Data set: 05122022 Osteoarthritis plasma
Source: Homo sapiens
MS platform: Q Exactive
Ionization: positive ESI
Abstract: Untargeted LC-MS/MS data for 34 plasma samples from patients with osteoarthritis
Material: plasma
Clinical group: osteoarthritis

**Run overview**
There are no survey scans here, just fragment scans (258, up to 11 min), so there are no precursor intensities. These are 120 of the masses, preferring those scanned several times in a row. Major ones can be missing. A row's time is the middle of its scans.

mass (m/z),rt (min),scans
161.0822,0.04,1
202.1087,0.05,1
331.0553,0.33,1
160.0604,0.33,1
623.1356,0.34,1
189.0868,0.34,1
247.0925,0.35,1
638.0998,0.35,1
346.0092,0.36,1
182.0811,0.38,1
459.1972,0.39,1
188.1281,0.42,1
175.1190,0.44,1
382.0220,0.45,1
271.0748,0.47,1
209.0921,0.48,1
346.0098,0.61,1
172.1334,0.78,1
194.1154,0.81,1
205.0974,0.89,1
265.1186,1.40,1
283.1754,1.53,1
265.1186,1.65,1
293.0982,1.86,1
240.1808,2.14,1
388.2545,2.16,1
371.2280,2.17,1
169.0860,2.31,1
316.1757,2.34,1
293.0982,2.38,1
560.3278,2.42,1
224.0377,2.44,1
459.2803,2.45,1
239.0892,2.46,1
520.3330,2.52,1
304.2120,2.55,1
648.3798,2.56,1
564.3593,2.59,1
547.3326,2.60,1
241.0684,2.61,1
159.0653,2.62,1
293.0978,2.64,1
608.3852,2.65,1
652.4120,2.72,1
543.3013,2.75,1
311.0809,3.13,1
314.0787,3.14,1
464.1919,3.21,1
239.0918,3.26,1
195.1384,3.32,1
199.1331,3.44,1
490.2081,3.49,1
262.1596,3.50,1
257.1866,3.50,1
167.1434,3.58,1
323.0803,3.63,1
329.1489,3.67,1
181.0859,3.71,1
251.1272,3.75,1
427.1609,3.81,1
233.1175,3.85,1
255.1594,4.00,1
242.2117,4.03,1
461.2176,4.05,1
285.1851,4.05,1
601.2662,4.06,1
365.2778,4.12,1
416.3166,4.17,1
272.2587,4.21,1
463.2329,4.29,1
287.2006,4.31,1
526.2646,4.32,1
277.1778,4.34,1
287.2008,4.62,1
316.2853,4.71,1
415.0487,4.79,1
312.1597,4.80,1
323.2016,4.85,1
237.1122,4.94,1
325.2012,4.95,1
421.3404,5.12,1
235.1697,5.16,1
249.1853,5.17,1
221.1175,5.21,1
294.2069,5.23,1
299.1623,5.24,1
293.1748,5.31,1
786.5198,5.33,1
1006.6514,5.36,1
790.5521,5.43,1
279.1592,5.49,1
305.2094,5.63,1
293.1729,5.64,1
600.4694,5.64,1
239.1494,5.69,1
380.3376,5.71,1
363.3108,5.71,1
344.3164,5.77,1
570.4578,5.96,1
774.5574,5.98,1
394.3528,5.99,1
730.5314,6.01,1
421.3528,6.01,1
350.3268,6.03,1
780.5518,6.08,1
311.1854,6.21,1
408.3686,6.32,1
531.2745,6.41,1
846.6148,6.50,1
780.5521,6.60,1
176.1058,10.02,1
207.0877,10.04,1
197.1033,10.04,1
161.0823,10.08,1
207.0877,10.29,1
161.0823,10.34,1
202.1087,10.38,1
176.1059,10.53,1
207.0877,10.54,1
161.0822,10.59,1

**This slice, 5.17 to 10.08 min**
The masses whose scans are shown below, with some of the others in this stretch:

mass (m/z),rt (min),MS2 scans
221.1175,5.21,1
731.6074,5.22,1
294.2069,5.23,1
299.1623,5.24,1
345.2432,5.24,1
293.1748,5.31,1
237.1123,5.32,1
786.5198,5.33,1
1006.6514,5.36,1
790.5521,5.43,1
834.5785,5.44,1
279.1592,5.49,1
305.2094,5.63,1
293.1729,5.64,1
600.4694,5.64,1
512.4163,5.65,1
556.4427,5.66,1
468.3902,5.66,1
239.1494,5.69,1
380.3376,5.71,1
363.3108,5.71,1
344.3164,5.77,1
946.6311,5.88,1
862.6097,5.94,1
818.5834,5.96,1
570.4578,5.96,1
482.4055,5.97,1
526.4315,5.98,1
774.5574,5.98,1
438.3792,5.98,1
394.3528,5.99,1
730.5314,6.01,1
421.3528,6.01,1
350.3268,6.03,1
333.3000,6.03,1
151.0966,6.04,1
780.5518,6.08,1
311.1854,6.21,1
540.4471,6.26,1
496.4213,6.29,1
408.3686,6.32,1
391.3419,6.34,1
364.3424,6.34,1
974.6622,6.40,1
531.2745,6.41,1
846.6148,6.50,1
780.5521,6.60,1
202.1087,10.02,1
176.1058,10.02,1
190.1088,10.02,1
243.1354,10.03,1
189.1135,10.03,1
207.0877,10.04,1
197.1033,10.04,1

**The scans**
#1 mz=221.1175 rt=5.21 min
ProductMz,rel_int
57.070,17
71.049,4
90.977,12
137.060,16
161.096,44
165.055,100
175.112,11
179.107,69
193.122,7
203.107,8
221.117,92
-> The ion is C13H17O3+.
Peak formulas, by exact mass:
  57.070 C4H9+ (C9H8O3 lost)
  137.060 C8H9O2+ (C5H8O lost)
  161.096 C11H13O+ (C2H4O2 lost)
  165.055 C9H9O3+ (C4H8 lost)
  175.112 C12H15O+ (CH2O2 lost)
  179.107 C11H15O2+ (C2H2O lost)
  193.122 C12H17O2+ (CO lost)
  203.107 C13H15O2+ (H2O lost)
  221.117 C13H17O3+ (precursor)

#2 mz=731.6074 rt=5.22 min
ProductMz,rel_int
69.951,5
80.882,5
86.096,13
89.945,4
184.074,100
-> sphingomyelin; SM 36:1;O2; C41H83N2O6P; [M+H]+.
Peak formulas, by exact mass:
  86.096 C5H12N+
  184.074 C5H15NO4P+

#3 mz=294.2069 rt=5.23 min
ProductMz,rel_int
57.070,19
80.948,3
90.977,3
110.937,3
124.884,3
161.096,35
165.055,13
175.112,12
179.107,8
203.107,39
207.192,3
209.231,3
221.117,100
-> The ion is C17H28NO3+. Likely class: Benzene and substituted derivatives.
Peak formulas, by exact mass:
  57.070 C4H9+
  161.096 C11H13O+ (C6H15NO2 lost)
  165.055 C9H9O3+ (C8H19N lost)
  175.112 C12H15O+ (C5H13NO2 lost)
  179.107 C11H15O2+ (C6H13NO lost)
  221.117 C13H17O3+ (C4H11N lost)

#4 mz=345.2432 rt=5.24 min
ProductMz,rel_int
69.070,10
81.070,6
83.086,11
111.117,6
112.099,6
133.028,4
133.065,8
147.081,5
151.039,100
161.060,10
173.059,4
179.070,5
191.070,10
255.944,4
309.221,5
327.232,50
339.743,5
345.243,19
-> Level 3: related to the [M+H]+ ion of Ginkgolic acid, CCCCCCC=CCCCCCCCc1cccc(O)c1C(=O)O, with -H2 (-2.0157 Da). (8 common, 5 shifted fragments) So [M+H]+ of C22H32O3. Suggests two fewer hydrogens (one more ring or double bond). The formula is firmer than the structure.
Peak formulas, by exact mass:
  69.070 C5H9+
  81.070 C6H9+
  83.086 C6H11+
  111.117 C8H15+
  133.028 C8H5O2+
  133.065 C9H9O+
  147.081 C10H11O+ (C12H22O2 lost)
  151.039 C8H7O3+ (C14H26 lost)
  161.060 C10H9O2+ (C12H24O lost)
  173.059 C11H9O2+ (C11H24O lost)
  179.070 C10H11O3+ (C12H22 lost)
  191.070 C11H11O3+ (C11H22 lost)
  309.221 C22H29O+ (2 H2O lost)
  327.232 C22H31O2+ (H2O lost)
  345.243 C22H33O3+ (precursor)

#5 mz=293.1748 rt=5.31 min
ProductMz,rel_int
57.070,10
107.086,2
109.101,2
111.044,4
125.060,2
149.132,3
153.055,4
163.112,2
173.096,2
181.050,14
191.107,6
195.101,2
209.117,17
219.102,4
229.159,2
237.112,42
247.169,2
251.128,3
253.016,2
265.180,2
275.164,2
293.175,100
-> Likely formula C17H24O4 ([M+H]+, ion C17H25O4+).
Peak formulas, by exact mass:
  57.070 C4H9+
  107.086 C8H11+ (C9H14O4 lost)
  109.101 C8H13+ (C9H12O4 lost)
  111.044 C6H7O2+ (C11H18O2 lost)
  125.060 C7H9O2+ (C10H16O2 lost)
  149.132 C11H17+ (C6H8O4 lost)
  153.055 C8H9O3+ (C9H16O lost)
  163.112 C11H15O+ (C6H10O3 lost)
  173.096 C12H13O+ (C5H12O3 lost)
  181.050 C9H9O4+ (C8H16 lost)
  191.107 C12H15O2+ (C5H10O2 lost)
  195.101 C11H15O3+ (C6H10O lost)
  209.117 C12H17O3+ (C5H8O lost)
  219.102 C13H15O3+ (C4H10O lost)
  237.112 C13H17O4+ (C4H8 lost)
  247.169 C16H23O2+ (CH2O2 lost)
  251.128 C14H19O4+ (C3H6 lost)
  275.164 C17H23O3+ (H2O lost)
  293.175 C17H25O4+ (precursor)

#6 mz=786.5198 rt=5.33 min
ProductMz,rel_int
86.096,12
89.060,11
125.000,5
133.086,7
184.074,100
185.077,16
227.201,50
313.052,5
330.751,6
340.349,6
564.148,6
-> Small ions: 89.060 C4H9O2+, 86.096 C5H12N+. Formula: undetermined. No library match.

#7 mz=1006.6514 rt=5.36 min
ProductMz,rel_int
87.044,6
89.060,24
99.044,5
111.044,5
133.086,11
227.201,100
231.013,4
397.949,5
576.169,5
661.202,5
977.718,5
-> Small ions: 133.086 C6H13O3+, 111.044 C6H7O2+, 99.044 C5H7O2+, 89.060 C4H9O2+, 87.044 C4H7O2+. Formula: undetermined. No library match.

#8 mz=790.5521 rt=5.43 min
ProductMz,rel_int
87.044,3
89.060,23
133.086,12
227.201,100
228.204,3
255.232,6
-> Likely CCCCCCCCCCCC(=O)OCCOCCOCCOCCOCCOCCOCCOCCOCCOCCOCCOCCOCCO or a close isomer (C38H76O15, [M+NH4]+).
Peak formulas, by exact mass:
  89.060 C4H9O2+
  133.086 C6H13O3+
  227.201 C14H27O2+
  255.232 C16H31O2+

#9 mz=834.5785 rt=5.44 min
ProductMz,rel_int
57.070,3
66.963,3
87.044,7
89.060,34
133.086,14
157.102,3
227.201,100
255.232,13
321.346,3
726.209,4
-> Likely CCCCCCCCCCCC(=O)OCCOCCOCCOCCOCCOCCOCCOCCOCCOCCOCCOCCOCCOCCO or a close isomer (C40H80O16, [M+NH4]+).
Peak formulas, by exact mass:
  87.044 C4H7O2+
  89.060 C4H9O2+
  133.086 C6H13O3+
  227.201 C14H27O2+
  255.232 C16H31O2+

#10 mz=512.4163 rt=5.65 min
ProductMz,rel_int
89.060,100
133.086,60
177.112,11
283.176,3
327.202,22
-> Likely formula C26H54O8 ([M+NH4]+, ion C26H58NO8+). Likely class: Organooxygen compounds.
Peak formulas, by exact mass:
  89.060 C4H9O2+
  133.086 C6H13O3+
  177.112 C8H17O4+
  327.202 C14H31O8+ (C12H27N lost)

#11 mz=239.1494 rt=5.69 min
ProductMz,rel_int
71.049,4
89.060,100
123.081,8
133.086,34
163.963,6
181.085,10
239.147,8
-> The ion is C10H23O6+. May be an in-source fragment.
Peak formulas, by exact mass:
  71.049 C4H7O+
  89.060 C4H9O2+ (C6H14O4 lost)
  123.081 C8H11O+
  133.086 C6H13O3+ (C4H10O3 lost)
  239.147 C10H23O6+ (precursor)

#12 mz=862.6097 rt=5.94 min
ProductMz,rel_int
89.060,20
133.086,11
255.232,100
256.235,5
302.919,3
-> Likely CCCCCCCCCCCCCC(=O)OCCOCCOCCOCCOCCOCCOCCOCCOCCOCCOCCOCCOCCOCCO or a close isomer (C42H84O16, [M+NH4]+). Likely class: Fatty Acyls.
Peak formulas, by exact mass:
  89.060 C4H9O2+
  133.086 C6H13O3+
  255.232 C16H31O2+

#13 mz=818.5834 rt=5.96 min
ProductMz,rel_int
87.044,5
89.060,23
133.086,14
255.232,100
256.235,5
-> Likely CCCCCCCCCCCCCC(=O)OCCOCCOCCOCCOCCOCCOCCOCCOCCOCCOCCOCCOCCO or a close isomer (C40H80O15, [M+NH4]+). Likely class: Fatty Acyls.
Peak formulas, by exact mass:
  87.044 C4H7O2+
  89.060 C4H9O2+
  133.086 C6H13O3+
  255.232 C16H31O2+

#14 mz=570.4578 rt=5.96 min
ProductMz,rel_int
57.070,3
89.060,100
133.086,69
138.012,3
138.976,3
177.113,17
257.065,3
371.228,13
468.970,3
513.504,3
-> Likely formula C29H60O9 ([M+NH4]+, ion C29H64NO9+).
Peak formulas, by exact mass:
  89.060 C4H9O2+
  133.086 C6H13O3+
  177.113 C8H17O4+
  371.228 C16H35O9+ (C13H29N lost)
Structure candidates for C29H60O9 [M+NH4]+, most likely first:
  CCCCCCCCCCCC(C)OCCOCCOCCOCCOCCOCCOCCOCCO, p=0.26
  CCCCCCCCCCCCCOCCOCCOCCOCCOCCOCCOCCOCCO, p=0.14
  CCCCCCCCCCC(CC)OCCOCCOCCOCCOCCOCCOCCOCCO (in silico), p=0.04
  CCCCCCC(CCCCCC)OCCOCCOCCOCCOCCOCCOCCOCCO (in silico), p=0.03
  none of these, p=0.53

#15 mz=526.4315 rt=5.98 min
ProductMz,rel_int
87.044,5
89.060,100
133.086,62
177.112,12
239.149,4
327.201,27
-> Likely formula C27H56O8 ([M+NH4]+, ion C27H60NO8+).
Peak formulas, by exact mass:
  87.044 C4H7O2+
  239.149 C10H23O6+
  327.201 C14H31O8+ (C13H29N lost)
Structure candidates for C27H56O8 [M+NH4]+, most likely first:
  CCCCCCCCCCCCCOCCOCCOCCOCCOCCOCCOCCO, p=0.19
  CCCCCCCCCCCC(C)OCCOCCOCCOCCOCCOCCOCCO (in silico), p=0.10
  none of these, p=0.71

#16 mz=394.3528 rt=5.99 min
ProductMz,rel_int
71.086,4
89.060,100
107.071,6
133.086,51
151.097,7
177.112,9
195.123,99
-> Likely formula C21H44O5 ([M+NH4]+, ion C21H48NO5+).
Peak formulas, by exact mass:
  71.086 C5H11+
  107.071 C4H11O3+
  151.097 C6H15O4+
  195.123 C8H19O5+ (C13H29N lost)
Structure candidates for C21H44O5 [M+NH4]+, most likely first:
  2-[2-[2-(2-tridecoxyethoxy)ethoxy]ethoxy]ethanol, CCCCCCCCCCCCCOCCOCCOCCOCCO, p=0.13
  2-[2-[2-(2-tridecan-7-yloxyethoxy)ethoxy]ethoxy]ethanol, CCCCCCC(CCCCCC)OCCOCCOCCOCCO, p=0.06
  CCCCCCCCCCCC(C)OCCOCCOCCOCCO (in silico), p=0.04
  none of these, p=0.77

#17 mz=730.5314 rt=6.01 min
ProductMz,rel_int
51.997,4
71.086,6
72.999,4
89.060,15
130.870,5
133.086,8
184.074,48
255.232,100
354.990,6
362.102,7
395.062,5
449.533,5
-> Small ions: 133.086 C6H13O3+, 89.060 C4H9O2+, 71.086 C5H11+. Formula: undetermined. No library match.

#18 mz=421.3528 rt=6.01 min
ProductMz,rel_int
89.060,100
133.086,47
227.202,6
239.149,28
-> Likely formula C23H48O6 ([M+H]+, ion C23H49O6+).
Peak formulas, by exact mass:
  239.149 C10H23O6+ (C13H26 lost)
Structure candidates for C23H48O6 [M+H]+, most likely first:
  2-[2-[2-[2-(2-tridecoxyethoxy)ethoxy]ethoxy]ethoxy]ethanol, CCCCCCCCCCCCCOCCOCCOCCOCCOCCO, p=0.16
  CCCCCCCCCCCC(C)OCCOCCOCCOCCOCCO (in silico), p=0.08
  none of these, p=0.76

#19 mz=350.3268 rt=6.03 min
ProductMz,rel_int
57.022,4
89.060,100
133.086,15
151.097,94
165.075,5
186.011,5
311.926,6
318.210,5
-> Likely formula C19H40O4 ([M+NH4]+, ion C19H44NO4+). Likely class: Organooxygen compounds.
Peak formulas, by exact mass:
  151.097 C6H15O4+ (C13H29N lost)
Structure candidates for C19H40O4 [M+NH4]+, most likely first:
  2-[2-(2-tridecoxyethoxy)ethoxy]ethanol, CCCCCCCCCCCCCOCCOCCOCCO, p=0.50
  2-[2-(2-tridecan-2-yloxyethoxy)ethoxy]ethanol, CCCCCCCCCCCC(C)OCCOCCOCCO, p=0.09
  none of these, p=0.41

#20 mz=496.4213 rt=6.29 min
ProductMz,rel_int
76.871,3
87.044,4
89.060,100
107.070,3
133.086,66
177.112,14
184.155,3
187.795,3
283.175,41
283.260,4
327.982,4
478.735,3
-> Likely formula C26H54O7 ([M+NH4]+, ion C26H58NO7+).
Peak formulas, by exact mass:
  283.175 C12H27O7+

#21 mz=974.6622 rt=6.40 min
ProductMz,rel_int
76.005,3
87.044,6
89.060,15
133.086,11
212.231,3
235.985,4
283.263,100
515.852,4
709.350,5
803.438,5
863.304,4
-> Small ions: 133.086 C6H13O3+, 89.060 C4H9O2+, 87.044 C4H7O2+. Formula: undetermined. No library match.

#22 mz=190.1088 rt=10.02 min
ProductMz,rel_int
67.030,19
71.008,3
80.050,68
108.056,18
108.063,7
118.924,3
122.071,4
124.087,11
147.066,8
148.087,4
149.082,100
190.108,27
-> The ion is C9H12N5+.
Peak formulas, by exact mass:
  67.030 C3H3N2+ (C6H9N3 lost)
  80.050 C5H6N+ (C4H6N4 lost)
  108.056 C5H6N3+ (C4H6N2 lost)
  124.087 C6H10N3+ (C3H2N2 lost)
  147.066 C7H7N4+ (C2H5N lost)
  148.087 C8H10N3+ (CH2N2 lost)
  149.082 C7H9N4+ (C2H3N lost)
  190.108 C9H12N5+ (precursor)

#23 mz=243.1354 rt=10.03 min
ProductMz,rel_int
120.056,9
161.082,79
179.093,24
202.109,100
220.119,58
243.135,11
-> The ion is C12H15N6+. Another ion of the same compound would help confirm this.
Peak formulas, by exact mass:
  120.056 C6H6N3+ (C6H9N3 lost)
  161.082 C8H9N4+ (C4H6N2 lost)
  202.109 C10H12N5+ (C2H3N lost)
  243.135 C12H15N6+ (precursor)

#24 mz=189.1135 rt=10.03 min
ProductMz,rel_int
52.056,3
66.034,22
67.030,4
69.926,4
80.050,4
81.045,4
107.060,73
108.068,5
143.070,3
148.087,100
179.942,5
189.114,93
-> The ion is C10H13N4+.
Peak formulas, by exact mass:
  66.034 C4H4N+ (C6H9N3 lost)
  107.060 C6H7N2+ (C4H6N2 lost)
  148.087 C8H10N3+ (C2H3N lost)
  189.114 C10H13N4+ (precursor)

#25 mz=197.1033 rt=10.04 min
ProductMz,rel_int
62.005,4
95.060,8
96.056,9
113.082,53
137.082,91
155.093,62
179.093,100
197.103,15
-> Likely formula C8H12N4O2 ([M+H]+, ion C8H13N4O2+).
Peak formulas, by exact mass:
  95.060 C5H7N2+ (C3H6N2O2 lost)
  96.056 C4H6N3+ (C4H7NO2 lost)
  113.082 C4H9N4+ (C4H4O2 lost)
  137.082 C6H9N4+ (C2H4O2 lost)
  155.093 C6H11N4O+ (C2H2O lost)
  179.093 C8H11N4O+ (H2O lost)
  197.103 C8H13N4O2+ (precursor)

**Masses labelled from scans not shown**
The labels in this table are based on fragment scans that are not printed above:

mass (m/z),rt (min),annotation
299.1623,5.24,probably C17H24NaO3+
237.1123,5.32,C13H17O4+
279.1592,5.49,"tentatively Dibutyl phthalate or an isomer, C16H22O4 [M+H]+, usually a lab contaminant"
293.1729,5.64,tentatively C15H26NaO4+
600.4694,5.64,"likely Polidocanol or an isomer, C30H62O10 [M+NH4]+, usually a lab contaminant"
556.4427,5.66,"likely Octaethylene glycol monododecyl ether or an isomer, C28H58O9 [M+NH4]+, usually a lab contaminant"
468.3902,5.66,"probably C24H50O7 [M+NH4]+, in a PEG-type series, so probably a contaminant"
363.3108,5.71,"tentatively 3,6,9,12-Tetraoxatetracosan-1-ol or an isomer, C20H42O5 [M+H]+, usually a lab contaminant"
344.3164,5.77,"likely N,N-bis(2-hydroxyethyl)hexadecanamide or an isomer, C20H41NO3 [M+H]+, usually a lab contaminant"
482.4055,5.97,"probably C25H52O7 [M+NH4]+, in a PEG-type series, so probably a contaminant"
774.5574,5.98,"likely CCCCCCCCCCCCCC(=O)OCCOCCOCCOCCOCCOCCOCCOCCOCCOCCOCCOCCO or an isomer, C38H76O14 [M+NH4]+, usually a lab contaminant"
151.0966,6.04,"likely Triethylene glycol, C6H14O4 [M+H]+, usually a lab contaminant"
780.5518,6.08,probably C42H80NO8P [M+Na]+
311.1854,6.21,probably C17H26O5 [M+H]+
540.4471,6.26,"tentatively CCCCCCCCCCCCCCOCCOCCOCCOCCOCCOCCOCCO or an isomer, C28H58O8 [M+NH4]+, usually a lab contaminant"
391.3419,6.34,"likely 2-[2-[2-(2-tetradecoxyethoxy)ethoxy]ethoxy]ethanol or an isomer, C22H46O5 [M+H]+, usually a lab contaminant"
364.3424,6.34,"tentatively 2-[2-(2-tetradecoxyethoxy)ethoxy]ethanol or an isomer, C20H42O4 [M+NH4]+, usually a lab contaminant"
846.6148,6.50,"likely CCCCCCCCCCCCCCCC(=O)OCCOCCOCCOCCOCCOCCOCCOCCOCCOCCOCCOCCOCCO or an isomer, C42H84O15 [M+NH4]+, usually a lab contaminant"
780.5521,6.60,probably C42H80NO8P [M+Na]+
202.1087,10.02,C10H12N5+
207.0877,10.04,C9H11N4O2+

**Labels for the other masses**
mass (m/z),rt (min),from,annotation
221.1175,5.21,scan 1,C13H17O3+
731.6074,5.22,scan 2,"SM 36:1;O2, C41H83N2O6P [M+H]+"
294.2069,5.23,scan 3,C17H28NO3+
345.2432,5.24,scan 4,probably C22H32O3 [M+H]+
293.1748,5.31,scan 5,probably C17H24O4 [M+H]+
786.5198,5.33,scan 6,unknown
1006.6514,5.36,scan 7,unknown
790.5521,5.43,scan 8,"likely CCCCCCCCCCCC(=O)OCCOCCOCCOCCOCCOCCOCCOCCOCCOCCOCCOCCOCCO or an isomer, C38H76O15 [M+NH4]+, usually a lab contaminant"
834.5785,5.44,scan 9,"likely CCCCCCCCCCCC(=O)OCCOCCOCCOCCOCCOCCOCCOCCOCCOCCOCCOCCOCCOCCO or an isomer, C40H80O16 [M+NH4]+, usually a lab contaminant"
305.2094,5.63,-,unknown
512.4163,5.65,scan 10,"probably C26H54O8 [M+NH4]+, in a PEG-type series, so probably a contaminant"
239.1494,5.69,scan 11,C10H23O6+
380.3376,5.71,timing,"probably [M+NH4]+ of the molecule that gives 363.3108 (tentatively 3,6,9,12-Tetraoxatetracosan-1-ol or an isomer), usually a lab contaminant"
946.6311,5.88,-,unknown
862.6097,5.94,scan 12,"likely CCCCCCCCCCCCCC(=O)OCCOCCOCCOCCOCCOCCOCCOCCOCCOCCOCCOCCOCCOCCO or an isomer, C42H84O16 [M+NH4]+, usually a lab contaminant"
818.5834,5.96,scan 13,"likely CCCCCCCCCCCCCC(=O)OCCOCCOCCOCCOCCOCCOCCOCCOCCOCCOCCOCCOCCO or an isomer, C40H80O15 [M+NH4]+, usually a lab contaminant"
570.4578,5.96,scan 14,"probably C29H60O9 [M+NH4]+, in a PEG-type series, so probably a contaminant"
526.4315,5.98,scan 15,"probably C27H56O8 [M+NH4]+, in a PEG-type series, so probably a contaminant"
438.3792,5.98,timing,probably [M+NH4]+ of the molecule that gives 421.3528 (C23H48O6)
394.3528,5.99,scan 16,"probably C21H44O5 [M+NH4]+, in a PEG-type series, so probably a contaminant"
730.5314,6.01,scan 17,unknown
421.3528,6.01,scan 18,probably C23H48O6 [M+H]+
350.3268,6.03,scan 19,"probably C19H40O4 [M+NH4]+, in a PEG-type series, so probably a contaminant"
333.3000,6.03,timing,"probably [M+H]+ of the molecule that gives 350.3268 (C19H40O4), in a PEG-type series, so probably a contaminant"
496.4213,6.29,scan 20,"probably C26H54O7 [M+NH4]+, in a PEG-type series, so probably a contaminant"
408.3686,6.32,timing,"probably [M+NH4]+ of the molecule that gives 391.3419 (C22H46O5), usually a lab contaminant"
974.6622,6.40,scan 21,unknown
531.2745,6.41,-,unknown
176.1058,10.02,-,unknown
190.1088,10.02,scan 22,C9H12N5+
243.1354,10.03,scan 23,probably C12H15N6+
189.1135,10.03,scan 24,C10H13N4+
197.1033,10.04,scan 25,probably C8H12N4O2 [M+H]+

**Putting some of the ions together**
- At 5.71 min, 2 masses probably come from one molecule, tentatively 3,6,9,12-Tetraoxatetracosan-1-ol or an isomer (C20H42O5), usually a lab contaminant: 363.3108 [M+H]+ and 380.3376 [M+NH4]+.
- At 6.01 min, 2 masses probably come from one molecule, C23H48O6: 421.3528 [M+H]+ and 438.3792 [M+NH4]+.
- At 6.03 min, 2 masses probably come from one molecule, C19H40O4, in a PEG-type series, so probably a contaminant: 350.3268 [M+NH4]+ and 333.3000 [M+H]+.
- At 6.34 min, 2 masses probably come from one molecule, likely 2-[2-[2-(2-tetradecoxyethoxy)ethoxy]ethoxy]ethanol or an isomer (C22H46O5), usually a lab contaminant: 391.3419 [M+H]+ and 408.3686 [M+NH4]+.